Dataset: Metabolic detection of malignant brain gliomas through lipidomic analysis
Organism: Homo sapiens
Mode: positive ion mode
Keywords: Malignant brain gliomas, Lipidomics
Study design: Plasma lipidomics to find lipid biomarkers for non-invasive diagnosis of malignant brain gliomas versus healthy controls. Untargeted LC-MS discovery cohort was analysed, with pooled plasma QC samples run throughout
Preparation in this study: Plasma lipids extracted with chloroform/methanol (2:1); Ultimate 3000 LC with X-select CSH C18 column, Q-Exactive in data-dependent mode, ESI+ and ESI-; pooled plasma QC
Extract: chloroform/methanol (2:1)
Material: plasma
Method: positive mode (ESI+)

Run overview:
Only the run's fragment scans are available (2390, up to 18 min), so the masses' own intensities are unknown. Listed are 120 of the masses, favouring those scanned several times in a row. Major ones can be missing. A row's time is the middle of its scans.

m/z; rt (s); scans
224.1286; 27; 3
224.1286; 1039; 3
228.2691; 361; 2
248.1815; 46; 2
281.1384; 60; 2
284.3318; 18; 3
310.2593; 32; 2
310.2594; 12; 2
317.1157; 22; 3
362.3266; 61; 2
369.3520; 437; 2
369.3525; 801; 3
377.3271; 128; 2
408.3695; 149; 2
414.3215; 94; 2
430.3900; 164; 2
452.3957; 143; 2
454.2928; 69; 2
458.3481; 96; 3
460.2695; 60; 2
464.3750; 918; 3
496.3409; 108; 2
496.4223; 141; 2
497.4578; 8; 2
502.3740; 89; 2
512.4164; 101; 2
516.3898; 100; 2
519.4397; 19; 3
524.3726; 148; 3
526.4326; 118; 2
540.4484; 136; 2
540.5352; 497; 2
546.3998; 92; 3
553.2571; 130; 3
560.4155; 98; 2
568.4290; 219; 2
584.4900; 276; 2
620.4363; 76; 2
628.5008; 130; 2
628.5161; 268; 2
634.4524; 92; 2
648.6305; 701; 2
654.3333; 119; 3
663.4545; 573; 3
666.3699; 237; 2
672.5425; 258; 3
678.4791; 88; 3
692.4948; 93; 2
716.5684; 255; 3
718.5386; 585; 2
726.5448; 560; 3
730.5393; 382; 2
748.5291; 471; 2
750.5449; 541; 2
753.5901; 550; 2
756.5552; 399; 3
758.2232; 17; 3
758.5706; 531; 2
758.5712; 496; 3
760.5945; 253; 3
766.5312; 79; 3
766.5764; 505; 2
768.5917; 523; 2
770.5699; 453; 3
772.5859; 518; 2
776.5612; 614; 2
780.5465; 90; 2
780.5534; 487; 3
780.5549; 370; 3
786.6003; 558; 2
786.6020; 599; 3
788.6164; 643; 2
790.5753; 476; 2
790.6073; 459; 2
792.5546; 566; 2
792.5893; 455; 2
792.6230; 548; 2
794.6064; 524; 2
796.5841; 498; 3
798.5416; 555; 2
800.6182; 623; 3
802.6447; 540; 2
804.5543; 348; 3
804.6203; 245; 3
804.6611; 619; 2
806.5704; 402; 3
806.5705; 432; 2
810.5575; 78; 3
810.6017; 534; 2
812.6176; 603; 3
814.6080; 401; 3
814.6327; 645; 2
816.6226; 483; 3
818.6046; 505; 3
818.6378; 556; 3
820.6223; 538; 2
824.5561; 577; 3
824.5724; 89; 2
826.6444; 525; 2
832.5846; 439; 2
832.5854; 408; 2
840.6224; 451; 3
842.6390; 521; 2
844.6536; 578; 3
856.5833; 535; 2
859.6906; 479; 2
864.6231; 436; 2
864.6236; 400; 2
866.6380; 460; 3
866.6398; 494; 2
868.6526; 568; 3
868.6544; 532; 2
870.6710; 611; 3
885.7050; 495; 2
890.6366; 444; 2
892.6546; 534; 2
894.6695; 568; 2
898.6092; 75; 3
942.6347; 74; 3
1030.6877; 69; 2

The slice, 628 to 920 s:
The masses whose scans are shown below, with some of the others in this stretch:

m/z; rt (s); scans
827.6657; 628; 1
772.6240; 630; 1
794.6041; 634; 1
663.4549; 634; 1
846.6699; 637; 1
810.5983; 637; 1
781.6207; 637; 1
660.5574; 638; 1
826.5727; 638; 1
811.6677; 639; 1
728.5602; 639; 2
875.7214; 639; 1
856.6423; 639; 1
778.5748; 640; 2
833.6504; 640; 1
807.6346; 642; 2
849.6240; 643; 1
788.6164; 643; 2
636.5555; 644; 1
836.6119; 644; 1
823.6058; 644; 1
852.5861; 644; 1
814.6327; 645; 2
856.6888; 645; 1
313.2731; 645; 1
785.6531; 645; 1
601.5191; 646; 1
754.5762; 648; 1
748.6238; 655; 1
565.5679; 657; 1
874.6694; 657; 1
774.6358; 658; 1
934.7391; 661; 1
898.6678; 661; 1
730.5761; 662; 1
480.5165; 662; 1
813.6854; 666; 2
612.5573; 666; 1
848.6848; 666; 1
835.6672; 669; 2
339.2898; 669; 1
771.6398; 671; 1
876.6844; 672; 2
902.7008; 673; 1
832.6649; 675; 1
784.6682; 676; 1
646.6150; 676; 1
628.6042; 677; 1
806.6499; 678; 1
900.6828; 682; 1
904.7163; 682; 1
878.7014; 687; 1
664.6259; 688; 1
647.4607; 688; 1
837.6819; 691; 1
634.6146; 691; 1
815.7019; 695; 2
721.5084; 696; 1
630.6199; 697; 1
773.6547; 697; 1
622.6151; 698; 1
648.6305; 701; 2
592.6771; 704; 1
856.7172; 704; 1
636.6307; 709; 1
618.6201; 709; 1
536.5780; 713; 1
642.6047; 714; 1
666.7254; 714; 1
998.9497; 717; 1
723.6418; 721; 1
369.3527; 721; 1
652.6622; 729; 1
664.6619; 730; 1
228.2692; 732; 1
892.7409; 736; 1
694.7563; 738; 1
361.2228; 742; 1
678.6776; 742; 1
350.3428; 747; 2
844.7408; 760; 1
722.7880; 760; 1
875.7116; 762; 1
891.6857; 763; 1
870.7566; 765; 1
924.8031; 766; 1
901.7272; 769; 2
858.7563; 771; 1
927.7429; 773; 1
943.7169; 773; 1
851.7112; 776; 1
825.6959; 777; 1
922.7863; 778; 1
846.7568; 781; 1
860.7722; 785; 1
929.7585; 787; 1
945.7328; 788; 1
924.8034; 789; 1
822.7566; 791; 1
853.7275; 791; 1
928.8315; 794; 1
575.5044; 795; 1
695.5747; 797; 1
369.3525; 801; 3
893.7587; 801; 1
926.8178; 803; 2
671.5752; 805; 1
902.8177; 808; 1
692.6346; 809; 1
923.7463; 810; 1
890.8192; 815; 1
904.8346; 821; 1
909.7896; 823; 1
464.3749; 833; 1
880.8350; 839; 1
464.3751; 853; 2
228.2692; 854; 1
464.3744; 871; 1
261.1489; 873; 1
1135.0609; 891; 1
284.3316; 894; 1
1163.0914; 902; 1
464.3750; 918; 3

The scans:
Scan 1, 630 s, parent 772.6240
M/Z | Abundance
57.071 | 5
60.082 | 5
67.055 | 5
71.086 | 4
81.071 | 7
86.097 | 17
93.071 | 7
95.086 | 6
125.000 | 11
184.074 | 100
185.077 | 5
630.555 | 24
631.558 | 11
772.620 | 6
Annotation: ether phosphatidylcholine; PC O-36:2; C44H86NO7P; [M+H]+. Sum composition; the individual chains are not resolved.
Peak formulas, by exact mass: 57.071 C4H9+; 60.082 C3H10N+; 67.055 C5H7+; 81.071 C6H9+; 86.097 C5H12N+; 93.071 C7H9+; 95.086 C7H11+; 125.000 C2H6O4P+; 184.074 C5H15NO4P+; 772.620 C44H87NO7P+ (precursor)

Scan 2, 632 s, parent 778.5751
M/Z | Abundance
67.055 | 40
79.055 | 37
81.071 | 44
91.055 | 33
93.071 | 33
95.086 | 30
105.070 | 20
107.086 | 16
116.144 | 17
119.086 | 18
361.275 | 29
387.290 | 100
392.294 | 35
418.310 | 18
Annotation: A weak lead: PE O-40:6, C45H80NO7P, [M+H]+.
Peak formulas, by exact mass: 67.055 C5H7+; 79.055 C6H7+; 81.071 C6H9+; 91.055 C7H7+; 93.071 C7H9+; 95.086 C7H11+; 105.070 C8H9+; 107.086 C8H11+; 116.144 C7H18N+; 119.086 C9H11+; 361.275 C23H37O3+; 387.290 C25H39O3+; 392.294 C20H43NO4P+; 418.310 C22H45NO4P+

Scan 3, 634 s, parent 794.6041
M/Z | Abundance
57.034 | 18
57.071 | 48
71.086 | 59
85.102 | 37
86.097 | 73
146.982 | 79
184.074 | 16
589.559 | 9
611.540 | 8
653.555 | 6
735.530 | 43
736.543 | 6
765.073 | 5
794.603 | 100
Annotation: Comes out with scan 1, and together they fit one molecule, C44H86NO7P, as [M+H]+ there and [M+Na]+ here. Probably PC O-36:2, C44H86NO7P, as [M+Na]+. Another ion of the same compound would help confirm this.
Peak formulas, by exact mass: 57.034 C3H5O+; 57.071 C4H9+; 71.086 C5H11+; 85.102 C6H13+; 86.097 C5H12N+; 146.982 C2H5NaO4P+; 611.540 C39H72NaO3+; 794.603 C44H86NNaO7P+ (precursor)

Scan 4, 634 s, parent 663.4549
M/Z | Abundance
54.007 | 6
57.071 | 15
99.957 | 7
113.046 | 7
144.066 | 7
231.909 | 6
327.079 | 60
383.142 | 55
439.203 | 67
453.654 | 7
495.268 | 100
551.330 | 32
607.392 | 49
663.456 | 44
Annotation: Likely Tris(2,4-di-tert-butylphenyl)phosphate, CC(C)(C)c1ccc(OP(=O)(Oc2ccc(C(C)(C)C)cc2C(C)(C)C)Oc2ccc(C(C)(C)C)cc2C(C)(C)C)c(C(C)(C)C)c1 or a close isomer (C42H63O4P, [M+H]+). Likely class: Organic phosphoric acids and derivatives.
Possible structures for C42H63O4P [M+H]+ (probability): Tris(2,4-di-tert-butylphenyl)phosphate, CC(C)(C)c1ccc(OP(=O)(Oc2ccc(C(C)(C)C)cc2C(C)(C)C)Oc2ccc(C(C)(C)C)cc2C(C)(C)C)c(C(C)(C)C)c1, p=36%; tris(3,5-ditert-butylphenyl) phosphate, CC(C)(C)c1cc(OP(=O)(Oc2cc(C(C)(C)C)cc(C(C)(C)C)c2)Oc2cc(C(C)(C)C)cc(C(C)(C)C)c2)cc(C(C)(C)C)c1, p=5%; tris[2-(2,4,4-trimethylpentan-2-yl)phenyl] phosphate, CC(C)(C)CC(C)(C)c1ccccc1OP(=O)(Oc1ccccc1C(C)(C)CC(C)(C)C)Oc1ccccc1C(C)(C)CC(C)(C)C, p=5%; not listed, p=54%
Peak formulas, by exact mass: 57.071 C4H9+; 327.079 C18H16O4P+; 383.142 C22H24O4P+; 495.268 C30H40O4P+; 551.330 C34H48O4P+; 607.392 C38H56O4P+ (loss of C4H8); 663.456 C42H64O4P+ (precursor)

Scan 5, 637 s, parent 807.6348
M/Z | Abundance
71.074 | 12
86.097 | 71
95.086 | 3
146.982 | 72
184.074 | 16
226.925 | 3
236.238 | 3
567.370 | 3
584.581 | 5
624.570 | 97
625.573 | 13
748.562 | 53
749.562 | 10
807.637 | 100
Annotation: A weak lead: SM 40:2;O2, C45H89N2O6P, [M+Na]+.
Peak formulas, by exact mass: 86.097 C5H12N+; 146.982 C2H5NaO4P+; 584.581 C40H74NO+; 624.570 C40H75NNaO2+; 748.562 C42H80NNaO6P+ (loss of C3H9N); 749.562 C41H79N2NaO6P+ (loss of C4H10); 807.637 C45H89N2NaO6P+ (precursor)

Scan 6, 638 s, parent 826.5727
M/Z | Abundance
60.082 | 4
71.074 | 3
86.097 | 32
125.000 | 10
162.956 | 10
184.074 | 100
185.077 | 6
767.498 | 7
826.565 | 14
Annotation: Probably PC 36:1, C44H86NO8P, as [M+K]+. Another ion of the same compound would help confirm this.
Peak formulas, by exact mass: 86.097 C5H12N+; 162.956 C2H5KO4P+

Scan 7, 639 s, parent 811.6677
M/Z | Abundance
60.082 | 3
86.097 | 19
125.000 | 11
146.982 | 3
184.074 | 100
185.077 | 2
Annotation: Probably SM 42:3;O2, C47H91N2O6P, as [M+H]+.
Peak formulas, by exact mass: 86.097 C5H12N+; 125.000 C2H6O4P+; 184.074 C5H15NO4P+

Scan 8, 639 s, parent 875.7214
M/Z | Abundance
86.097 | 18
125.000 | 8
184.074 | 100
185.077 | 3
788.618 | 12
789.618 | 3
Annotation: Likely formula C49H96NO8P ([M+NH4]+, ion C49H100N2O8P+).
Peak formulas, by exact mass: 86.097 C5H12N+; 125.000 C2H6O4P+; 184.074 C5H15NO4P+; 788.618 C44H87NO8P+ (loss of C5H13N)

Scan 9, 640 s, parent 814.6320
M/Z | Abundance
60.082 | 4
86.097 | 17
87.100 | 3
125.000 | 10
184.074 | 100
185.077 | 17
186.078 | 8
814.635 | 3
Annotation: [M+H]+ of PC 38:2, C46H88NO8P (rule-based lipid annotation).
Peak formulas, by exact mass: 60.082 C3H10N+; 86.097 C5H12N+; 125.000 C2H6O4P+; 184.074 C5H15NO4P+; 814.635 C46H89NO8P+ (precursor)

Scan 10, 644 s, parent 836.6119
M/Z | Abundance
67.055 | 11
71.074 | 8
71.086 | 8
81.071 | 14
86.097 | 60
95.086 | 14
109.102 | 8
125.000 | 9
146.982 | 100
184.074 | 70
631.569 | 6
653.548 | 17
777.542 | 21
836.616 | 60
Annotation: Elutes with scan 9, and the two masses fit one molecule, C46H88NO8P, as [M+H]+ there and [M+Na]+ here. So this ion is probably C46H88NNaO8P+.
Peak formulas, by exact mass: 67.055 C5H7+; 71.086 C5H11+; 81.071 C6H9+; 86.097 C5H12N+; 95.086 C7H11+; 109.102 C8H13+; 146.982 C2H5NaO4P+; 777.542 C43H79NaO8P+ (loss of C3H9N); 836.616 C46H88NNaO8P+ (precursor)

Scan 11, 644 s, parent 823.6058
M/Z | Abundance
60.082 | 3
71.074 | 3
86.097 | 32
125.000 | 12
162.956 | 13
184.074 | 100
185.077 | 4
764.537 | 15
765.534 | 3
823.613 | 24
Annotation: Appears at about the same time as scan 5, and together they fit one molecule, C45H89N2O6P, as [M+Na]+ there and [M+K]+ here. From this scan alone: Neutral losses: C3H9N to 764.537. Low-mass fragments fit 86.097 C5H12N+. Formula: undetermined. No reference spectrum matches.

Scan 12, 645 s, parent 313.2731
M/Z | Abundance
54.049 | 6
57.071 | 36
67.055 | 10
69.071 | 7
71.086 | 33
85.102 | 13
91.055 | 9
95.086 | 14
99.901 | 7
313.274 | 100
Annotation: Probably MG 16:0, C19H38O4, as [M+H-H2O]+.
Peak formulas, by exact mass: 57.071 C4H9+; 67.055 C5H7+; 69.071 C5H9+; 71.086 C5H11+; 85.102 C6H13+; 91.055 C7H7+; 95.086 C7H11+; 313.274 C19H37O3+ (precursor)

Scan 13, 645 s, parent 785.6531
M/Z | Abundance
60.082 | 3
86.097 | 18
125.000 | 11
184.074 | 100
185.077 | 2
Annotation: Appears at about the same time as scan 5, and together they fit one molecule, C45H89N2O6P, as [M+Na]+ there and [M+H]+ here. Lipid: SM 40:2;O2 (C45H89N2O6P, [M+H]+).
Peak formulas, by exact mass: 86.097 C5H12N+; 125.000 C2H6O4P+; 184.074 C5H15NO4P+

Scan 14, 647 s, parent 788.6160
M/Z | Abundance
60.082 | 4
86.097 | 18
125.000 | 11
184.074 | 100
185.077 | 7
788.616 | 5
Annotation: Comes out with scan 6, and the two masses fit one molecule, C44H86NO8P, as [M+K]+ there and [M+H]+ here. Fragments are those of a phosphatidylcholine. Mass fits PC 36:1, C44H86NO8P, as [M+H]+. Sum composition; the individual chains are not resolved.
Peak formulas, by exact mass: 86.097 C5H12N+; 125.000 C2H6O4P+; 184.074 C5H15NO4P+; 788.616 C44H87NO8P+ (precursor)

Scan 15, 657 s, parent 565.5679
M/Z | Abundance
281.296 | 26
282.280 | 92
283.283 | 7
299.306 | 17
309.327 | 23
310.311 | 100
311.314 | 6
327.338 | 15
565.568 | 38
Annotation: Likely N-[2-(hexadecanoylamino)ethyl]octadecanamide, CCCCCCCCCCCCCCCCCC(=O)NCCNC(=O)CCCCCCCCCCCCCCC or a close isomer (C36H72N2O2, [M+H]+). Likely class: Fatty Acyls.
Peak formulas, by exact mass: 281.296 C18H37N2+; 282.280 C18H36NO+; 299.306 C18H39N2O+; 309.327 C20H41N2+; 310.311 C20H40NO+; 327.338 C20H43N2O+; 565.568 C36H73N2O2+ (precursor)

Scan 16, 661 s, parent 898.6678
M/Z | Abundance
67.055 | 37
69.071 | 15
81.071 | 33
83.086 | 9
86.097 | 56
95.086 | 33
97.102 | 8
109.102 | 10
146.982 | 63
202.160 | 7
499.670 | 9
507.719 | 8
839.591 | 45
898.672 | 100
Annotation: Probably PC O-44:6, C52H94NO7P, as [M+Na]+. Another ion of the same compound would help confirm this.
Peak formulas, by exact mass: 67.055 C5H7+; 69.071 C5H9+; 81.071 C6H9+; 83.086 C6H11+; 86.097 C5H12N+; 95.086 C7H11+; 97.102 C7H13+; 109.102 C8H13+; 146.982 C2H5NaO4P+; 202.160 C14H20N+; 898.672 C52H94NNaO7P+ (precursor)

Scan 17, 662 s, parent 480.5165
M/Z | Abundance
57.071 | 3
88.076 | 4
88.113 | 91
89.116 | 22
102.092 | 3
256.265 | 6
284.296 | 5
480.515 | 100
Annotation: Tentative composition C32H66NO+. This scan alone may not settle the call.
Possible structures for C32H65NO [M+H]+ (probability): CCCCCCCCCCCCCCCCCCCCCCCCCCC(=O)NCCCCC (in silico), p=7%; N-hexadecylhexadecanamide, CCCCCCCCCCCCCCCCNC(=O)CCCCCCCCCCCCCCC, p=6%; N-tetradecyloctadecanamide, CCCCCCCCCCCCCCCCCC(=O)NCCCCCCCCCCCCCC, p=5%; not listed, p=82%
Peak formulas, by exact mass: 88.076 C4H10NO+; 88.113 C5H14N+; 256.265 C16H34NO+; 284.296 C18H38NO+; 480.515 C32H66NO+ (precursor)

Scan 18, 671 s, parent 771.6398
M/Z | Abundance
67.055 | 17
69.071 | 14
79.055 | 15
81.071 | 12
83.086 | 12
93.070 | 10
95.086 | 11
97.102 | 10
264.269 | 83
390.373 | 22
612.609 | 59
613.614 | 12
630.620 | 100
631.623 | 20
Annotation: Likely formula C44H87N2O6P ([M+H]+, ion C44H88N2O6P+). Likely class: Organic phosphoric acids and derivatives. This scan alone may not settle the call.
Peak formulas, by exact mass: 67.055 C5H7+; 69.071 C5H9+; 79.055 C6H7+; 81.071 C6H9+; 83.086 C6H11+; 93.070 C7H9+; 95.086 C7H11+; 97.102 C7H13+; 264.269 C18H34N+; 630.620 C42H80NO2+

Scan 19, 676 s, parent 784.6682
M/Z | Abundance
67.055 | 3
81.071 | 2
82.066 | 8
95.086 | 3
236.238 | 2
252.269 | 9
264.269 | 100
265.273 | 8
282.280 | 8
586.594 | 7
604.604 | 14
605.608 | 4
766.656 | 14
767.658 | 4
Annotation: Lipid: HexCer 18:1;O2/22:0 (C46H89NO8, [M+H]+). Double-bond positions are not determined.
Peak formulas, by exact mass: 82.066 C5H8N+; 252.269 C17H34N+; 264.269 C18H34N+; 282.280 C18H36NO+; 586.594 C40H76NO+; 604.604 C40H78NO2+

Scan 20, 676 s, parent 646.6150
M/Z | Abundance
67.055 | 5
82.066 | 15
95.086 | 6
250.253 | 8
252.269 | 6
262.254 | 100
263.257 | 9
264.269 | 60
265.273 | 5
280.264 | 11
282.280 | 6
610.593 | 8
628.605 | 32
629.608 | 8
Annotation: ceramide; Cer 42:3;O2; C42H79NO3; [M+H]+.
Peak formulas, by exact mass: 67.055 C5H7+; 82.066 C5H8N+; 95.086 C7H11+; 250.253 C17H32N+; 252.269 C17H34N+; 262.254 C18H32N+; 264.269 C18H34N+; 280.264 C18H34NO+; 282.280 C18H36NO+; 610.593 C42H76NO+ (loss of 2 H2O); 628.605 C42H78NO2+ (loss of H2O)

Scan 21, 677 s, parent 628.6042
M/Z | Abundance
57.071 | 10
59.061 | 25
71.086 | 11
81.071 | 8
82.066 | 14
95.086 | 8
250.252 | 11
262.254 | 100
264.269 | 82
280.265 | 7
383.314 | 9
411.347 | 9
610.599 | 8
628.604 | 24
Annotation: Elutes with scan 20, and the two masses fit one molecule, C42H79NO3, as [M+H]+ there and [M+H-H2O]+ here. That would make the ion C42H78NO2+.
Peak formulas, by exact mass: 57.071 C4H9+; 71.086 C5H11+; 81.071 C6H9+; 82.066 C5H8N+; 95.086 C7H11+; 262.254 C18H32N+; 280.265 C18H34NO+; 628.604 C42H78NO2+ (precursor)

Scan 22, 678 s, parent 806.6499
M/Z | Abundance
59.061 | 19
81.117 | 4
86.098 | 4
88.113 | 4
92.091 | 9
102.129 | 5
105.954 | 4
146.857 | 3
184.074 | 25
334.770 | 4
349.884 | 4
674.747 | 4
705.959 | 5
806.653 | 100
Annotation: Elutes with scan 19, and the two masses fit one molecule, C46H89NO8, as [M+H]+ there and [M+Na]+ here. Going by this scan only: Low-mass fragments fit 102.129 C6H16N+, 88.113 C5H14N+, 86.098 C5H12N+, 59.061 C2H7N2+. Formula: undetermined. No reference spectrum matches.

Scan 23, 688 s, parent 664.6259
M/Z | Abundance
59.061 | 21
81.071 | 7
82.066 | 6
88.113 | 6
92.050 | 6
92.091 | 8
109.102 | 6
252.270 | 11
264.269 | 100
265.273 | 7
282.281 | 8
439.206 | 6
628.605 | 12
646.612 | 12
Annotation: A weak lead: Cer 42:2;O3, C42H81NO4, [M+H]+.
Peak formulas, by exact mass: 81.071 C6H9+; 82.066 C5H8N+; 88.113 C5H14N+; 92.050 C6H6N+; 109.102 C8H13+; 252.270 C17H34N+; 264.269 C18H34N+; 282.281 C18H36NO+; 628.605 C42H78NO2+ (loss of 2 H2O)

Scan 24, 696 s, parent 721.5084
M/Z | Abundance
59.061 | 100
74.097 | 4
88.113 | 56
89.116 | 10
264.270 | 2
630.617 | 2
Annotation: Low-mass fragments fit 88.113 C5H14N+, 59.061 C2H7N2+. Formula: undetermined. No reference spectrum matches.

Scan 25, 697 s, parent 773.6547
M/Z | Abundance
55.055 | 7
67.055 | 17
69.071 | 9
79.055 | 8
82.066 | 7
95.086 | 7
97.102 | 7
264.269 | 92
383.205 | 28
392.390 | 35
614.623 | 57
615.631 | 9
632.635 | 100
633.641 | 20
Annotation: Likely formula C44H89N2O6P ([M+H]+, ion C44H90N2O6P+).

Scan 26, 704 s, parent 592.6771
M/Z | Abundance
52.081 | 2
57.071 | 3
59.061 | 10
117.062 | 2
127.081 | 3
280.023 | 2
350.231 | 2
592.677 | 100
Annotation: Low-mass fragments fit 59.061 C2H7N2+, 57.071 C4H9+. Formula: undetermined. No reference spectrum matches.

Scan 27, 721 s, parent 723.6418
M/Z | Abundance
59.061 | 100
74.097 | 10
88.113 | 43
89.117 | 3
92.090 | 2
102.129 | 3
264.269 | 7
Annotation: Tentative composition C47H83N2O3+. Another ion of the same compound would help confirm this.
Peak formulas, by exact mass: 59.061 C2H7N2+; 74.097 C4H12N+; 88.113 C5H14N+; 264.269 C18H34N+

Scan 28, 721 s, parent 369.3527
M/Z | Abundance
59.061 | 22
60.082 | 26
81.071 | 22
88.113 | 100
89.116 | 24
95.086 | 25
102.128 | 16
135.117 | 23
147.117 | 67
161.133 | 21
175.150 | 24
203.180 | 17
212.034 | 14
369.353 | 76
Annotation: Ion formula C27H45+; adduct and structure open. This scan alone may not settle the call.

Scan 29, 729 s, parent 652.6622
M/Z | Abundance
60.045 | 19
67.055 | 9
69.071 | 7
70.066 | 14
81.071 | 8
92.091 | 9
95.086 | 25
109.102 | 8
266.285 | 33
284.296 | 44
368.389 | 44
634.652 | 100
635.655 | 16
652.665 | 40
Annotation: Probably Cer 42:0;O2, C42H85NO3, as [M+H]+.
Peak formulas, by exact mass: 60.045 C2H6NO+; 67.055 C5H7+; 69.071 C5H9+; 70.066 C4H8N+; 81.071 C6H9+; 95.086 C7H11+; 109.102 C8H13+; 266.285 C18H36N+; 284.296 C18H38NO+; 634.652 C42H84NO2+ (loss of H2O); 652.665 C42H86NO3+ (precursor)

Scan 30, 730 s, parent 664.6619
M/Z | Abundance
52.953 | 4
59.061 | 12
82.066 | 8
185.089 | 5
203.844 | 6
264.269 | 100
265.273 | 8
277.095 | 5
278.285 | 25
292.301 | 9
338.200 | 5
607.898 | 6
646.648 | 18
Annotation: A weak lead: Cer 43:1;O2, C43H85NO3, [M+H]+. This scan alone may not settle the call.
Peak formulas, by exact mass: 82.066 C5H8N+; 264.269 C18H34N+; 278.285 C19H36N+; 292.301 C20H38N+

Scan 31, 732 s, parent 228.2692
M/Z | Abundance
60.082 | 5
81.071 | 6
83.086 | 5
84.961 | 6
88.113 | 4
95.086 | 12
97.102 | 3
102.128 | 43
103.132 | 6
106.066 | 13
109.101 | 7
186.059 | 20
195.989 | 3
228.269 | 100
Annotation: Ion formula C15H34N+; adduct and structure open.

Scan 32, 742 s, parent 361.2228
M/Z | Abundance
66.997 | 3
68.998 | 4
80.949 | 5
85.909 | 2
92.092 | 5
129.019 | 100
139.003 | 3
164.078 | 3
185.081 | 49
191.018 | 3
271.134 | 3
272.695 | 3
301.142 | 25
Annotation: [M+H]+ of C18H32O7, probably Tributyl citrate, CCCCOC(=O)CC(O)(CC(=O)OCCCC)C(=O)OCCCC. Likely class: Carboxylic acids and derivatives.
Possible structures for C18H32O7 [M+H]+ (probability): Tributyl citrate, CCCCOC(=O)CC(O)(CC(=O)OCCCC)C(=O)OCCCC, p=86%; tris(2-methylpropyl) 2-hydroxypropane-1,2,3-tricarboxylate, CC(C)COC(=O)CC(O)(CC(=O)OCC(C)C)C(=O)OCC(C)C, p=4%; not listed, p=10%
Peak formulas, by exact mass: 68.998 C3HO2+; 129.019 C5H5O4+; 185.081 C9H13O4+

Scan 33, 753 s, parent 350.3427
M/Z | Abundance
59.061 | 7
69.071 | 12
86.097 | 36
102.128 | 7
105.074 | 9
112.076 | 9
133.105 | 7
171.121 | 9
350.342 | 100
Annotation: Likely formula C23H43NO ([M+H]+, ion C23H44NO+). Likely class: Piperidines.
Peak formulas, by exact mass: 69.071 C5H9+; 86.097 C5H12N+; 102.128 C6H16N+; 112.076 C6H10NO+; 350.342 C23H44NO+ (precursor)

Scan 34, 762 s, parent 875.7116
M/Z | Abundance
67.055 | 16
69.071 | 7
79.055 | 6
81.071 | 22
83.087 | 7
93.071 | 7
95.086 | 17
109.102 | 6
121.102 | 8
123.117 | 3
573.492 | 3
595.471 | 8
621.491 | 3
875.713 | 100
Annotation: Likely formula C55H96O6 ([M+Na]+, ion C55H96NaO6+). Likely class: Glycerolipids.
Peak formulas, by exact mass: 67.055 C5H7+; 69.071 C5H9+; 79.055 C6H7+; 81.071 C6H9+; 83.087 C6H11+; 93.071 C7H9+; 95.086 C7H11+; 109.102 C8H13+; 121.102 C9H13+; 123.117 C9H15+; 573.492 C37H65O4+; 595.471 C37H64NaO4+; 875.713 C55H96NaO6+ (precursor)

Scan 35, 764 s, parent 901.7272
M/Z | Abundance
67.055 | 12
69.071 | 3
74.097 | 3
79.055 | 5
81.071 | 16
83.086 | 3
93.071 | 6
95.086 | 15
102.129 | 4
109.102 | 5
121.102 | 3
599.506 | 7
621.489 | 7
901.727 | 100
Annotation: Tentative composition C57H98NaO6+.
Peak formulas, by exact mass: 67.055 C5H7+; 69.071 C5H9+; 79.055 C6H7+; 81.071 C6H9+; 83.086 C6H11+; 93.071 C7H9+; 95.086 C7H11+; 109.102 C8H13+; 121.102 C9H13+; 901.727 C57H98NaO6+ (precursor)

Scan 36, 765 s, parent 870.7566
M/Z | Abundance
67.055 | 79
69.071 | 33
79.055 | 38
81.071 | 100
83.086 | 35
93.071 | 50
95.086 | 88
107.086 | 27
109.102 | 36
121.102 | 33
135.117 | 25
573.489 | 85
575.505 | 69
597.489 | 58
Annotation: Elutes with scan 34, and the two masses fit one molecule, C55H96O6, as [M+Na]+ there and [M+NH4]+ here. [M+NH4]+ of TG 52:5, C55H96O6 (rule-based lipid annotation). Only the total of carbons and double bonds is known.
Peak formulas, by exact mass: 67.055 C5H7+; 69.071 C5H9+; 79.055 C6H7+; 81.071 C6H9+; 83.086 C6H11+; 93.071 C7H9+; 95.086 C7H11+; 107.086 C8H11+; 109.102 C8H13+; 121.102 C9H13+; 135.117 C10H15+; 573.489 C37H65O4+; 575.505 C37H67O4+; 597.489 C39H65O4+

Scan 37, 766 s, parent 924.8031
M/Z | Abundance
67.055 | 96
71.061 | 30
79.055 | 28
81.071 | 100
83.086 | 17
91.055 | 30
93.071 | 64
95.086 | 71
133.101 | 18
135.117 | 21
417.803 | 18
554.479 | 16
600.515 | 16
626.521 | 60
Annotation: Tentative composition C59H106NO6+.
Peak formulas, by exact mass: 67.055 C5H7+; 79.055 C6H7+; 81.071 C6H9+; 83.086 C6H11+; 91.055 C7H7+; 93.071 C7H9+; 95.086 C7H11+; 133.101 C10H13+; 135.117 C10H15+; 554.479 C33H64NO5+; 600.515 C39H68O4+•

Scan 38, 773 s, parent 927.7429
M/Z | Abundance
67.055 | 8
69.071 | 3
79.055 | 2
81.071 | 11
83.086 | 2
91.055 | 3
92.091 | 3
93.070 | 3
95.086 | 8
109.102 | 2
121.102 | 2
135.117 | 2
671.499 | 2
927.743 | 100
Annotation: Tentative composition C59H100NaO6+.
Peak formulas, by exact mass: 67.055 C5H7+; 69.071 C5H9+; 79.055 C6H7+; 81.071 C6H9+; 83.086 C6H11+; 91.055 C7H7+; 93.070 C7H9+; 95.086 C7H11+; 109.102 C8H13+; 121.102 C9H13+; 135.117 C10H15+; 927.743 C59H100NaO6+ (precursor)

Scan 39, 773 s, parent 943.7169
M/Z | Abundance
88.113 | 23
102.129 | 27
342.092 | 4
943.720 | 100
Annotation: Ion formula C59H100KO6+; adduct and structure open. Another ion of the same compound would help confirm this.

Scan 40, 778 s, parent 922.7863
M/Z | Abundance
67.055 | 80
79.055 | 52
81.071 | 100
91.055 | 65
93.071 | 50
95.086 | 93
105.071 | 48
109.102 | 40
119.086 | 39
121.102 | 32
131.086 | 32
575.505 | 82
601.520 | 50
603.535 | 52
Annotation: triacylglycerol; TG 56:7; C59H100O6; [M+NH4]+. Only the total of carbons and double bonds is known.
Peak formulas, by exact mass: 67.055 C5H7+; 79.055 C6H7+; 81.071 C6H9+; 91.055 C7H7+; 93.071 C7H9+; 95.086 C7H11+; 105.071 C8H9+; 109.102 C8H13+; 119.086 C9H11+; 121.102 C9H13+; 131.086 C10H11+; 575.505 C37H67O4+; 601.520 C39H69O4+

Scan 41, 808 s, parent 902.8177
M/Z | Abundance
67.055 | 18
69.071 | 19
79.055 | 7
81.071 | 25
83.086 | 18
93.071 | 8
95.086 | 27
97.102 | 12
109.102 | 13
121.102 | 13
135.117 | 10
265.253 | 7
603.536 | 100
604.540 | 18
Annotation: [M+NH4]+ of TG 54:3, C57H104O6 (rule-based lipid annotation). Only the total of carbons and double bonds is known.
Peak formulas, by exact mass: 67.055 C5H7+; 69.071 C5H9+; 79.055 C6H7+; 81.071 C6H9+; 83.086 C6H11+; 93.071 C7H9+; 95.086 C7H11+; 97.102 C7H13+; 109.102 C8H13+; 121.102 C9H13+; 135.117 C10H15+; 265.253 C18H33O+; 603.536 C39H71O4+

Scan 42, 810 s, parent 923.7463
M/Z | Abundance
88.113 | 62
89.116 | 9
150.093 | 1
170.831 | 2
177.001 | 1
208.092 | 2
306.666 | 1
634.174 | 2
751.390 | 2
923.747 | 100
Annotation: Comes out with scan 41, and together they fit one molecule, C57H104O6, as [M+NH4]+ there and [M+K]+ here. The ion is then C57H104KO6+.

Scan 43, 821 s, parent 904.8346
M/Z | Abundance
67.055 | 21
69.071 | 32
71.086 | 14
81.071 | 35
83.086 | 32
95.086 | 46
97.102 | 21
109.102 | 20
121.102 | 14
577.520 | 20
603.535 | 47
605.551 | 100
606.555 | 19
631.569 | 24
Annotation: Level 3: TG 54:2 | C57H106O6 | [M+NH4]+.
Peak formulas, by exact mass: 67.055 C5H7+; 69.071 C5H9+; 71.086 C5H11+; 81.071 C6H9+; 83.086 C6H11+; 95.086 C7H11+; 97.102 C7H13+; 109.102 C8H13+; 121.102 C9H13+; 577.520 C37H69O4+; 605.551 C39H73O4+; 631.569 C41H75O4+

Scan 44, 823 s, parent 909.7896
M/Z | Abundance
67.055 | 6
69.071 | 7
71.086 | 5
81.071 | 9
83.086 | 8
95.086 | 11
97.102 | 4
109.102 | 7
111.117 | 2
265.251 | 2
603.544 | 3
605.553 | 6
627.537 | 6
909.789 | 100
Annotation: Elutes with scan 43, and together they fit one molecule, C57H106O6, as [M+NH4]+ there and [M+Na]+ here. So this ion is probably C57H106NaO6+.
Peak formulas, by exact mass: 67.055 C5H7+; 69.071 C5H9+; 71.086 C5H11+; 81.071 C6H9+; 83.086 C6H11+; 95.086 C7H11+; 97.102 C7H13+; 109.102 C8H13+; 111.117 C8H15+; 265.251 C16H34NaO+; 909.789 C57H106NaO6+ (precursor)

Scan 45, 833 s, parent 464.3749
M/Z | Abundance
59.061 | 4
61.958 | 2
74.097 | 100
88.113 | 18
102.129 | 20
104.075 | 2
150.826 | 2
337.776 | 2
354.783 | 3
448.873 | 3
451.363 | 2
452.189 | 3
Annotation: Ion formula C28H50NO4+; adduct and structure open.
Peak formulas, by exact mass: 74.097 C4H12N+; 88.113 C5H14N+; 102.129 C6H16N+

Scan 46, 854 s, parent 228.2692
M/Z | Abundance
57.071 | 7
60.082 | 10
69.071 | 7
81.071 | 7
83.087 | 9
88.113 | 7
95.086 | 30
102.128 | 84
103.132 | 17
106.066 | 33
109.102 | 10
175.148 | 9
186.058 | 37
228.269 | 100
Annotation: Ion formula C15H34N+; adduct and structure open.

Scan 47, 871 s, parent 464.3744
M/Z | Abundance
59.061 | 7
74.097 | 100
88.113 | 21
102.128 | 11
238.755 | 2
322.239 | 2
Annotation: Ion formula C28H50NO4+; adduct and structure open. This scan alone may not settle the call.
Peak formulas, by exact mass: 74.097 C4H12N+; 88.113 C5H14N+; 102.128 C6H16N+

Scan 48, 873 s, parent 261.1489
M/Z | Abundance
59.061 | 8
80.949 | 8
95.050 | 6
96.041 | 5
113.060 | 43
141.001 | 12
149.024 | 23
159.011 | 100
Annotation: Low-mass fragments fit 113.060 C6H9O2+, 95.050 C6H7O+. Formula: undetermined. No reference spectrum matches.

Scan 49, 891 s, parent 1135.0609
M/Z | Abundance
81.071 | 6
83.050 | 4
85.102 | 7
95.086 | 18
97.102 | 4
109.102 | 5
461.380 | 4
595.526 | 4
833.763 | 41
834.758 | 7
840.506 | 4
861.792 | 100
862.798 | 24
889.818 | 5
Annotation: Low-mass fragments fit 95.086 C7H11+, 85.102 C6H13+, 81.071 C6H9+. Formula: undetermined. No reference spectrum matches.

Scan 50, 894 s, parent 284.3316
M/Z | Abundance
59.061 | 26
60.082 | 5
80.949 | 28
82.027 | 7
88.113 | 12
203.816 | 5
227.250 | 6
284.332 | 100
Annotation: Ion formula C19H42N+; adduct and structure open.

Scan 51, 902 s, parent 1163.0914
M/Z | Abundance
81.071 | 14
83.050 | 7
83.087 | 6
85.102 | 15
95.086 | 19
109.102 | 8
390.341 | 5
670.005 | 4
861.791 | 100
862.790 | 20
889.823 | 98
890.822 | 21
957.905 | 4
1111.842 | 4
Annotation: Tentative composition C73H144NO8+.

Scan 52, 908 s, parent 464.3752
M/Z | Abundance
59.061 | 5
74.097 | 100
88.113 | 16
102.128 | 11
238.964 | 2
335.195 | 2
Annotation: Tentative composition C28H50NO4+.
Peak formulas, by exact mass: 74.097 C4H12N+; 88.113 C5H14N+; 102.128 C6H16N+

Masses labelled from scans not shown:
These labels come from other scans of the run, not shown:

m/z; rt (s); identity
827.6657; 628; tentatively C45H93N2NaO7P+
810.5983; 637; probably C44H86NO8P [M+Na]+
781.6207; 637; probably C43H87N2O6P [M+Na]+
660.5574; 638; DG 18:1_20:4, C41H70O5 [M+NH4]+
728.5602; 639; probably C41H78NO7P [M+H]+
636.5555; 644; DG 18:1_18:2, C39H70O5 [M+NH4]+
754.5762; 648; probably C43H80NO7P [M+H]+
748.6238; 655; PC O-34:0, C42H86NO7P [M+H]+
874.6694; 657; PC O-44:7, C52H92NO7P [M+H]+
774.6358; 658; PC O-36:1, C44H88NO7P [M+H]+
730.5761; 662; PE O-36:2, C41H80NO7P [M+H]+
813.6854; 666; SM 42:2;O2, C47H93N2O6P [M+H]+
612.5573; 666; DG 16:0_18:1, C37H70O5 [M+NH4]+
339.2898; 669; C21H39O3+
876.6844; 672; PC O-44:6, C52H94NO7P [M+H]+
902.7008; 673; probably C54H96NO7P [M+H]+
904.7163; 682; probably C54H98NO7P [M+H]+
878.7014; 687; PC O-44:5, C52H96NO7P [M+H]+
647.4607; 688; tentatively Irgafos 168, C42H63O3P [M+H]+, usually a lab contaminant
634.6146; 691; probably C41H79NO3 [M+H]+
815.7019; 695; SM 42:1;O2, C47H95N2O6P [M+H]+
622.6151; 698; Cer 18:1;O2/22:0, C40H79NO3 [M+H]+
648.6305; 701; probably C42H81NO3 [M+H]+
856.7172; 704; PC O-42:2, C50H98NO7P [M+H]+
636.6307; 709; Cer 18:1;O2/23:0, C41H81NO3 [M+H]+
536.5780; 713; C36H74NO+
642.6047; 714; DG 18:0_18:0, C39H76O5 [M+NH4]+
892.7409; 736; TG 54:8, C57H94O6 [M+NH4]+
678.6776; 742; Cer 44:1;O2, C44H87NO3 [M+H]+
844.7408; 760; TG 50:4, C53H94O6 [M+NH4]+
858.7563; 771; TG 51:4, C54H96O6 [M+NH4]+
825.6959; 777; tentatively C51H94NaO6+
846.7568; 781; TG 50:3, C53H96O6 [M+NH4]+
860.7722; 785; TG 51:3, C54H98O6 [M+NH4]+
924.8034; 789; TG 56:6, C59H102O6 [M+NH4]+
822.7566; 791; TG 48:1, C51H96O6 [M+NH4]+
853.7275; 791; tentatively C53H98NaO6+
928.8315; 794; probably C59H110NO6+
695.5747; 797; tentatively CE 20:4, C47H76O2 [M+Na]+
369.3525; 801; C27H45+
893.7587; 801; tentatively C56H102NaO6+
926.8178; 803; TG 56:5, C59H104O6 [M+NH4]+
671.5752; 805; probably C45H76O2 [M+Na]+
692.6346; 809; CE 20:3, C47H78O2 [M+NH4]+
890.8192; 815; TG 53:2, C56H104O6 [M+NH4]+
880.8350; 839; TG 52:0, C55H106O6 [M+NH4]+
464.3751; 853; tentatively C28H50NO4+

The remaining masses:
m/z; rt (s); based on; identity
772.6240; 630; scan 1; PC O-36:2, C44H86NO7P [M+H]+
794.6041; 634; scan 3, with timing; probably [M+Na]+ of the molecule that gives 772.6240 (PC O-36:2)
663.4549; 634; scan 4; likely Tris(2,4-di-tert-butylphenyl)phosphate or an isomer, C42H63O4P [M+H]+, usually a lab contaminant
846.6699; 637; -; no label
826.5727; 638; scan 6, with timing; probably [M+K]+ of the molecule that gives 788.6164 (PC 36:1)
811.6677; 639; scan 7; likely SM 42:3;O2, C47H91N2O6P [M+H]+
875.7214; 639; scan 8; probably C49H96NO8P [M+NH4]+
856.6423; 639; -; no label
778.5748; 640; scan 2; tentatively PE O-40:6, C45H80NO7P [M+H]+
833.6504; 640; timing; probably [M+Na]+ of the molecule that gives 811.6677 (likely SM 42:3;O2)
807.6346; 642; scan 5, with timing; probably [M+Na]+ of the molecule that gives 785.6531 (SM 40:2;O2)
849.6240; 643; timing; probably [M+K]+ of the molecule that gives 811.6677 (likely SM 42:3;O2)
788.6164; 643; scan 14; PC 36:1, C44H86NO8P [M+H]+
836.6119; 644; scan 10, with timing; probably [M+Na]+ of the molecule that gives 814.6327 (PC 38:2)
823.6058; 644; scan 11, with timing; probably [M+K]+ of the molecule that gives 785.6531 (SM 40:2;O2)
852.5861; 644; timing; probably [M+K]+ of the molecule that gives 814.6327 (PC 38:2)
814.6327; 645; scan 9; PC 38:2, C46H88NO8P [M+H]+
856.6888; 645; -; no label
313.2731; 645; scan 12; likely MG 16:0, C19H38O4 [M+H-H2O]+
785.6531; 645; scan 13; SM 40:2;O2, C45H89N2O6P [M+H]+
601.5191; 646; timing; probably [M+H-H2O]+ of the molecule that gives 636.5555 (DG 18:1_18:2)
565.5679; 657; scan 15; likely N-[2-(hexadecanoylamino)ethyl]octadecanamide or an isomer, C36H72N2O2 [M+H]+, usually a lab contaminant
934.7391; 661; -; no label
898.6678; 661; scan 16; likely PC O-44:6, C52H94NO7P [M+Na]+
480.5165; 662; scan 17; tentatively C32H66NO+
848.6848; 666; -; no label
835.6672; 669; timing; probably [M+Na]+ of the molecule that gives 813.6854 (SM 42:2;O2)
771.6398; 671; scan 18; probably C44H87N2O6P [M+H]+
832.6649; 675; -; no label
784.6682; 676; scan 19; HexCer 18:1;O2/22:0, C46H89NO8 [M+H]+
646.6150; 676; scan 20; Cer 42:3;O2, C42H79NO3 [M+H]+
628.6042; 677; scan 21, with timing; probably [M+H-H2O]+ of the molecule that gives 646.6150 (Cer 42:3;O2)
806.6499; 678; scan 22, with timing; probably [M+Na]+ of the molecule that gives 784.6682 (HexCer 18:1;O2/22:0)
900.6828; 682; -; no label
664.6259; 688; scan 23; tentatively Cer 42:2;O3, C42H81NO4 [M+H]+
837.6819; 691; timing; probably [M+Na]+ of the molecule that gives 815.7019 (SM 42:1;O2)
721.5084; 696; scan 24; no label
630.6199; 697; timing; probably [M+H-H2O]+ of the molecule that gives 648.6305 (C42H81NO3)
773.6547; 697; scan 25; probably C44H89N2O6P [M+H]+
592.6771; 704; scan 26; no label
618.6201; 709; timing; probably [M+H-H2O]+ of the molecule that gives 636.6307 (Cer 18:1;O2/23:0)
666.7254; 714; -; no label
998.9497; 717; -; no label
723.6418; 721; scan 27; tentatively C47H83N2O3+
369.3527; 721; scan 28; probably C27H45+
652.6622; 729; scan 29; likely Cer 42:0;O2, C42H85NO3 [M+H]+
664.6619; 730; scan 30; tentatively Cer 43:1;O2, C43H85NO3 [M+H]+
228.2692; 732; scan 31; probably C15H34N+
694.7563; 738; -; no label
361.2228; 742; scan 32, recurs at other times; likely Tributyl citrate, C18H32O7 [M+H]+, usually a lab contaminant (perhaps background, or a peak's tail)
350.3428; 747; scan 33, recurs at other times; probably C23H43NO [M+H]+ (perhaps background, or a peak's tail)
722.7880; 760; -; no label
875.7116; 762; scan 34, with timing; probably [M+Na]+ of the molecule that gives 870.7566 (TG 52:5)
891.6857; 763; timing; probably [M+K]+ of the molecule that gives 870.7566 (TG 52:5)
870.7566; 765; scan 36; TG 52:5, C55H96O6 [M+NH4]+
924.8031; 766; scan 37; tentatively C59H106NO6+
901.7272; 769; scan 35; tentatively C57H98NaO6+
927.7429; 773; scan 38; tentatively C59H100NaO6+
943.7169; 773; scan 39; probably C59H100KO6+
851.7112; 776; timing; probably [M+Na]+ of the molecule that gives 846.7568 (TG 50:3)
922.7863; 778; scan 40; TG 56:7, C59H100O6 [M+NH4]+
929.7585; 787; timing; probably [M+Na]+ of the molecule that gives 924.8034 (TG 56:6)
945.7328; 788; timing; probably [M+K]+ of the molecule that gives 924.8034 (TG 56:6)
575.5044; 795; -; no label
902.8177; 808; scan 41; TG 54:3, C57H104O6 [M+NH4]+
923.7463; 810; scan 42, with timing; probably [M+K]+ of the molecule that gives 902.8177 (TG 54:3)
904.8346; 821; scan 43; TG 54:2, C57H106O6 [M+NH4]+
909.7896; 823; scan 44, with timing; probably [M+Na]+ of the molecule that gives 904.8346 (TG 54:2)
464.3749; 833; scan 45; C28H50NO4+
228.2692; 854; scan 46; probably C15H34N+
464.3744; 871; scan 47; probably C28H50NO4+
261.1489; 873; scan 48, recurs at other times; no label (perhaps background, or a peak's tail)
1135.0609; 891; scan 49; no label
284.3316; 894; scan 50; probably C19H42N+
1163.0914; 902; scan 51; tentatively C73H144NO8+
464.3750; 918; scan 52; tentatively C28H50NO4+

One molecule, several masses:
- At 630 s, 2 masses probably come from one molecule, PC O-36:2 (C44H86NO7P): 772.6240 [M+H]+ and 794.6041 [M+Na]+.
- At 639 s, 3 masses probably come from one molecule, likely SM 42:3;O2 (C47H91N2O6P): 811.6677 [M+H]+, 833.6504 [M+Na]+ and 849.6240 [M+K]+.
- At 643 s, 2 masses probably come from one molecule, PC 36:1 (C44H86NO8P): 788.6164 [M+H]+ and 826.5727 [M+K]+.
- At 644 s, 2 masses probably come from one molecule, DG 18:1_18:2 (C39H70O5): 636.5555 [M+NH4]+ and 601.5191 [M+H-H2O]+.
- At 645 s, 3 masses probably come from one molecule, PC 38:2 (C46H88NO8P): 814.6327 [M+H]+, 836.6119 [M+Na]+ and 852.5861 [M+K]+.
- At 645 s, 3 masses probably come from one molecule, SM 40:2;O2 (C45H89N2O6P): 785.6531 [M+H]+, 807.6346 [M+Na]+ and 823.6058 [M+K]+.
- At 666 s, 2 masses probably come from one molecule, SM 42:2;O2 (C47H93N2O6P): 813.6854 [M+H]+ and 835.6672 [M+Na]+.
- At 676 s, 2 masses probably come from one molecule, HexCer 18:1;O2/22:0 (C46H89NO8): 784.6682 [M+H]+ and 806.6499 [M+Na]+.
- At 676 s, 2 masses probably come from one molecule, Cer 42:3;O2 (C42H79NO3): 646.6150 [M+H]+ and 628.6042 [M+H-H2O]+.
- At 695 s, 2 masses probably come from one molecule, SM 42:1;O2 (C47H95N2O6P): 815.7019 [M+H]+ and 837.6819 [M+Na]+.
- At 701 s, 2 masses probably come from one molecule, C42H81NO3: 648.6305 [M+H]+ and 630.6199 [M+H-H2O]+.
- At 709 s, 2 masses probably come from one molecule, Cer 18:1;O2/23:0 (C41H81NO3): 636.6307 [M+H]+ and 618.6201 [M+H-H2O]+.
- At 765 s, 3 masses probably come from one molecule, TG 52:5 (C55H96O6): 870.7566 [M+NH4]+, 875.7116 [M+Na]+ and 891.6857 [M+K]+.
- At 781 s, 2 masses probably come from one molecule, TG 50:3 (C53H96O6): 846.7568 [M+NH4]+ and 851.7112 [M+Na]+.
- At 789 s, 3 masses probably come from one molecule, TG 56:6 (C59H102O6): 924.8034 [M+NH4]+, 929.7585 [M+Na]+ and 945.7328 [M+K]+.
- At 808 s, 2 masses probably come from one molecule, TG 54:3 (C57H104O6): 902.8177 [M+NH4]+ and 923.7463 [M+K]+.
- At 821 s, 2 masses probably come from one molecule, TG 54:2 (C57H106O6): 904.8346 [M+NH4]+ and 909.7896 [M+Na]+.